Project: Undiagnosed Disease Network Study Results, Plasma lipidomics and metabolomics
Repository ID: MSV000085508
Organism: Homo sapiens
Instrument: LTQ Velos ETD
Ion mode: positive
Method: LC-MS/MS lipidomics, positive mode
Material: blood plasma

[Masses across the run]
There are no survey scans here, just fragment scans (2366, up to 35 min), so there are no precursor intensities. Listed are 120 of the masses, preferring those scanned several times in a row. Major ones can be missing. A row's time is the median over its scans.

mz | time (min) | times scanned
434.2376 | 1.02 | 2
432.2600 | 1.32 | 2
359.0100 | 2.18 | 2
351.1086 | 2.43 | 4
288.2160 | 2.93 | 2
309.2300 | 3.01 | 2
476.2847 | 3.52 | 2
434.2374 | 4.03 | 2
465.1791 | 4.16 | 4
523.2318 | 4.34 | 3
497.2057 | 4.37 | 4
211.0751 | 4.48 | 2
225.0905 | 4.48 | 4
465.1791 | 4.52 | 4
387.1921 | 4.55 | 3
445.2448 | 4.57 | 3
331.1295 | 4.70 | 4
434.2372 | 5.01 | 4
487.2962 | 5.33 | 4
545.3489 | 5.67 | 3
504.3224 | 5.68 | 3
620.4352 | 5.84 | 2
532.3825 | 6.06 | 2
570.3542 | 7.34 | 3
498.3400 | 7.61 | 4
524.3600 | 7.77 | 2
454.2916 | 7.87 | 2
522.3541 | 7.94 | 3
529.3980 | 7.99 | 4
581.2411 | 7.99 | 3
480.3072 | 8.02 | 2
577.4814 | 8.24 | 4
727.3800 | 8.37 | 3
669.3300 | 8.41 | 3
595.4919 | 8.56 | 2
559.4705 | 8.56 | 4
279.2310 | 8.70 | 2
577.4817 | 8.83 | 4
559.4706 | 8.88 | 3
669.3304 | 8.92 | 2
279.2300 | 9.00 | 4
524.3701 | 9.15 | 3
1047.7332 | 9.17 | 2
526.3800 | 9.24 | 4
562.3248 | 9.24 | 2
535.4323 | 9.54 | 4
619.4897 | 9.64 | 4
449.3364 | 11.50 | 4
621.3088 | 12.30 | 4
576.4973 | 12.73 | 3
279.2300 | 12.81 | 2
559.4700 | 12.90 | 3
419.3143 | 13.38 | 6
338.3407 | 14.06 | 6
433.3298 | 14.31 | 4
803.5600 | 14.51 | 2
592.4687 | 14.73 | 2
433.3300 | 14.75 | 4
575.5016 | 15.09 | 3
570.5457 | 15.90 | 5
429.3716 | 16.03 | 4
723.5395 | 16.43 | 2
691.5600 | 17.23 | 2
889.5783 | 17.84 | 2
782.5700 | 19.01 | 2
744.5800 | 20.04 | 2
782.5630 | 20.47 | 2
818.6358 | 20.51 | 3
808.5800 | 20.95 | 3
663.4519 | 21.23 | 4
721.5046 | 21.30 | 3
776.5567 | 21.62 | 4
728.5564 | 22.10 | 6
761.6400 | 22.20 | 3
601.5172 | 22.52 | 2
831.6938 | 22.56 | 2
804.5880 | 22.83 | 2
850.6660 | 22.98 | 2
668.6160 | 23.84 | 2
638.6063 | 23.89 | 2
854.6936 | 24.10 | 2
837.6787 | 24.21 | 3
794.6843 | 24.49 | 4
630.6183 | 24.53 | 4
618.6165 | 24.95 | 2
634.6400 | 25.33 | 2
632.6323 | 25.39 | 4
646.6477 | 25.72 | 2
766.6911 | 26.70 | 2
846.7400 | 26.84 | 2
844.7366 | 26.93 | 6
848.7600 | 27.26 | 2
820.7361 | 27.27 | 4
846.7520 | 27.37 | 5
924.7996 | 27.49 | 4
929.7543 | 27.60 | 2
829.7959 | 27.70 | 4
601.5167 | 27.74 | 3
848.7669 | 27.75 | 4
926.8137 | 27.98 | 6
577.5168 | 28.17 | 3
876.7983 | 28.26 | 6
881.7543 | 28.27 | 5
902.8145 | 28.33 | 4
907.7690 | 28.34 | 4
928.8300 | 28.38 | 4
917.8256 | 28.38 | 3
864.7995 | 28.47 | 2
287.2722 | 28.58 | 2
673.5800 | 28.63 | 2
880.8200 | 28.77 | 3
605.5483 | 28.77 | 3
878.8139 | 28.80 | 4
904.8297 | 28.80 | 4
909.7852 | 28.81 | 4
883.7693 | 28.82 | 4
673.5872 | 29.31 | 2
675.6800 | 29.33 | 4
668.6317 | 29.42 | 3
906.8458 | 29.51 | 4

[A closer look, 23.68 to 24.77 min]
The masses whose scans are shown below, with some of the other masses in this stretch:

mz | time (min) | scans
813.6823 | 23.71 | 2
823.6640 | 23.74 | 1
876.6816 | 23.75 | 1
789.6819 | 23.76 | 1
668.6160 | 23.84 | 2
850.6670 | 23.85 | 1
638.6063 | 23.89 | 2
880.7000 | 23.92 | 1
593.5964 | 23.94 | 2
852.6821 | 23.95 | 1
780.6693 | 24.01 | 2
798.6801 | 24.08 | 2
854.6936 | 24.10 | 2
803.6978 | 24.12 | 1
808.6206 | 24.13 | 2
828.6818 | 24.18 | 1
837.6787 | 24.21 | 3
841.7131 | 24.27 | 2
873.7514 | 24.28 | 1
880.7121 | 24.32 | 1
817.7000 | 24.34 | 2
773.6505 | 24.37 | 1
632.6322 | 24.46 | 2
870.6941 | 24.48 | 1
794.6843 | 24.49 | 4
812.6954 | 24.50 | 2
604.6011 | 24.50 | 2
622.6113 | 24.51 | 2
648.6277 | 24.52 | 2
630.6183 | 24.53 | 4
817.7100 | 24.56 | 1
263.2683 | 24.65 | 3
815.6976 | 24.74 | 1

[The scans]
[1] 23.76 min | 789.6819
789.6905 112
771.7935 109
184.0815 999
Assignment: Tentative composition C45H94N2O6P+. This scan alone may not settle the call.

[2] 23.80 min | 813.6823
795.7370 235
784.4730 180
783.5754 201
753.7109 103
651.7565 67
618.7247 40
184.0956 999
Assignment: Lipid SM 42:2;O2 (C47H93N2O6P, [M+H]+); chains and positions are not fixed. This scan alone may not settle the call. Estimated probability 0.93.
Fragment ions:
  184.0956 C9H14NO3+

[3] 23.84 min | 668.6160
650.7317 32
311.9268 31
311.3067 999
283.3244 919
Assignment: The ion is C41H82NO5+. This scan alone may not settle the call.

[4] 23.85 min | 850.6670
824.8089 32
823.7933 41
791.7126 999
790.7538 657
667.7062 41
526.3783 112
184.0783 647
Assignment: Tentative composition C50H93NO7P+. Some main peaks are unassigned, so the spectrum may be mixed.

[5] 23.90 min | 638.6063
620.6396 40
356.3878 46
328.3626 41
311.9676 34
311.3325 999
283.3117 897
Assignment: Tentative composition C40H80NO4+. This scan alone may not settle the call.

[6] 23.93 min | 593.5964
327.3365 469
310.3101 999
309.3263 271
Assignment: Likely CCCCCCCCCCCCCCCCCC(=O)NCCNC(=O)CCCCCCCCCCCCCCCCC or a close isomer (C38H76N2O2, [M+H]+). Estimated probability 0.75. Class: Fatty Acyls.
Fragment ions:
  309.3263 C20H41N2+
  310.3101 C20H40NO+
  327.3365 C20H43N2O+

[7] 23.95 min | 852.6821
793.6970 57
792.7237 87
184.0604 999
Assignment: Tentative composition C50H95NO7P+. This scan alone may not settle the call. Estimated probability 0.70.
Fragment ions:
  184.0604 C8H10NO4+

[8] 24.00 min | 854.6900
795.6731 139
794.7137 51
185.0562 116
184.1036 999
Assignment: Tentative composition C50H95NO7P+. What was isolated is the M+2 isotope of that ion.

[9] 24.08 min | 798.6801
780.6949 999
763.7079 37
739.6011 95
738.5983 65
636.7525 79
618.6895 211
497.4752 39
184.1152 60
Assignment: Tentative composition C47H92NO8+. This scan alone may not settle the call.

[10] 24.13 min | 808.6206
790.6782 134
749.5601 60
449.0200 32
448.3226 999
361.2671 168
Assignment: The ion is C47H87NO7P+. This scan alone may not settle the call.

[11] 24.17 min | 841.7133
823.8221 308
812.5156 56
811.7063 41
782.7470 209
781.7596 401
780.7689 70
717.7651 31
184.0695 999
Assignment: The ion is C49H98N2O6P+. This scan alone may not settle the call.

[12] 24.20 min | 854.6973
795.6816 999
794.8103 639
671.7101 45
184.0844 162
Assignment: C50H97NO7P+; most likely C50H96NO7P as [M+H]+. No structure assigned. This scan alone may not settle the call. Estimated probability 0.75.

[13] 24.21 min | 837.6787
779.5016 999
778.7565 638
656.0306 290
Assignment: The ion is C47H95N2NaO6P+. This scan alone may not settle the call. Some main peaks are unassigned, so the spectrum may be mixed.

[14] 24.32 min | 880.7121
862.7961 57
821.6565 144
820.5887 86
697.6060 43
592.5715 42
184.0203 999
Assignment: Tentative composition C52H99NO7P+. This scan alone may not settle the call. Some main peaks are unassigned, so the spectrum may be mixed.

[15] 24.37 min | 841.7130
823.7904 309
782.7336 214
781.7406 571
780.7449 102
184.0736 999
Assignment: Level 3: SM 44:2;O2 | C49H97N2O6P | [M+H]+.
Fragment ions:
  184.0736 C5H15NO4P+

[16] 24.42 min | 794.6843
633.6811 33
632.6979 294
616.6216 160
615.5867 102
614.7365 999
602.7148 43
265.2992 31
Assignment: The ion is C48H92NO7+. This scan alone may not settle the call. Some main peaks are unassigned, so the spectrum may be mixed.

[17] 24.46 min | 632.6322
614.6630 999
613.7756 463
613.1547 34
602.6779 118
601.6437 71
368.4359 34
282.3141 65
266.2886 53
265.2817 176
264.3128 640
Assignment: The ion is C42H82NO2+. This scan alone may not settle the call. Some main peaks are unassigned, so the spectrum may be mixed.

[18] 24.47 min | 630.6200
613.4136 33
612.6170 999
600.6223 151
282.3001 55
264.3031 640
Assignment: Tentative composition C42H80NO2+. This scan alone may not settle the call.

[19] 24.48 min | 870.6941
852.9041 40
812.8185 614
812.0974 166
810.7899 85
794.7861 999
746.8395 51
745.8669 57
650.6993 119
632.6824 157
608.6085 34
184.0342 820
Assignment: Tentative composition C50H97NO8P+. This scan alone may not settle the call.

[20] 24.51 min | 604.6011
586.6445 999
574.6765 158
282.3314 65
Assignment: The ion is C40H78NO2+. This scan alone may not settle the call. Some main peaks are unassigned, so the spectrum may be mixed.

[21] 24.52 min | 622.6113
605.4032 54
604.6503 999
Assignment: The ion is C40H80NO3+. This scan alone may not settle the call. Some main peaks are unassigned, so the spectrum may be mixed.

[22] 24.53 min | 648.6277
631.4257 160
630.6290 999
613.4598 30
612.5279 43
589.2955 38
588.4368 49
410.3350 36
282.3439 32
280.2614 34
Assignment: Tentative composition C42H82NO3+.

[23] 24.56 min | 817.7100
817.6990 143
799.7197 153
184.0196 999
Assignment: Tentative composition C47H98N2O6P+. This scan alone may not settle the call.

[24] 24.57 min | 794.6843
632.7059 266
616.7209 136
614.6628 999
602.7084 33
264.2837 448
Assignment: Tentative composition C48H92NO7+. This scan alone may not settle the call.

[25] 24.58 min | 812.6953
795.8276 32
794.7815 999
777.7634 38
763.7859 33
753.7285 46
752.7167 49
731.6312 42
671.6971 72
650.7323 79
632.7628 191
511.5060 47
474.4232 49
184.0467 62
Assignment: Tentative composition C48H94NO8+. This scan alone may not settle the call. Some main peaks are unassigned, so the spectrum may be mixed.

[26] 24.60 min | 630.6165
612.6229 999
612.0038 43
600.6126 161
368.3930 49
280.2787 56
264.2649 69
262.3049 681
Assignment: Tentative composition C42H80NO2+. This scan alone may not settle the call. Some main peaks are unassigned, so the spectrum may be mixed.

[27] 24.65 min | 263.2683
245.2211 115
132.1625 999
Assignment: Tentative composition C14H35N2O2+. This scan alone may not settle the call.

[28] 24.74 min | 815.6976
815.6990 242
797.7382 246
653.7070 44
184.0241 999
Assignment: Tentative composition C47H96N2O6P+.

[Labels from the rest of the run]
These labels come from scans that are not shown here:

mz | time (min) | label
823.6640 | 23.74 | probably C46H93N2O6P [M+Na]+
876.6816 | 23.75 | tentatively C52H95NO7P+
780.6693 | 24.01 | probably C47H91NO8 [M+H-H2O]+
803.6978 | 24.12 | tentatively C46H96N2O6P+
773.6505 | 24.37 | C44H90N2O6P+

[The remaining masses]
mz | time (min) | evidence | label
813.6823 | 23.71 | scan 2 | likely SM 42:2;O2, C47H93N2O6P [M+H]+
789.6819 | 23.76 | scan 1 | tentatively C45H94N2O6P+
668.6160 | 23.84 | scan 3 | probably C41H82NO5+
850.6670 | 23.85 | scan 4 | tentatively C50H93NO7P+ (the spectrum may be mixed)
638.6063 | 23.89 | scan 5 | tentatively C40H80NO4+
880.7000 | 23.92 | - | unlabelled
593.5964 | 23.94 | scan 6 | likely CCCCCCCCCCCCCCCCCC(=O)NCCNC(=O)CCCCCCCCCCCCCCCCC or an isomer, C38H76N2O2 [M+H]+, usually a lab contaminant
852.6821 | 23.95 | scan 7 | tentatively C50H95NO7P+
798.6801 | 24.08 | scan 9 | tentatively C47H92NO8+
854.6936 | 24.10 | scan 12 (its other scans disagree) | probably C50H96NO7P [M+H]+
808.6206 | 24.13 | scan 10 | probably C47H87NO7P+
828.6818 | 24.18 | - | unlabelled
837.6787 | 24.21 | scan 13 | probably C47H95N2NaO6P+ (the spectrum may be mixed)
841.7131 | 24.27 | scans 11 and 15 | SM 44:2;O2, C49H97N2O6P [M+H]+
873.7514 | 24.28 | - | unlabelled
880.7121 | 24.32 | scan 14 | tentatively C52H99NO7P+ (the spectrum may be mixed)
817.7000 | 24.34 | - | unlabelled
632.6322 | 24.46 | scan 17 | probably C42H82NO2+ (the spectrum may be mixed)
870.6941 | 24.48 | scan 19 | tentatively C50H97NO8P+
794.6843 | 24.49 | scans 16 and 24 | probably C48H92NO7+ (the spectrum may be mixed)
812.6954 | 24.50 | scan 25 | tentatively C48H94NO8+ (the spectrum may be mixed)
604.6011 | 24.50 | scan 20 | probably C40H78NO2+ (the spectrum may be mixed)
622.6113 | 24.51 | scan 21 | probably C40H80NO3+ (the spectrum may be mixed)
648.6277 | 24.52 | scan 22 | tentatively C42H82NO3+
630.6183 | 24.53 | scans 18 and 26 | tentatively C42H80NO2+
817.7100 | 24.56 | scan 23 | tentatively C47H98N2O6P+
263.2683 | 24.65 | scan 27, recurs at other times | tentatively C14H35N2O2+ (perhaps background, or a peak's tail)
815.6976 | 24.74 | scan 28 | tentatively C47H96N2O6P+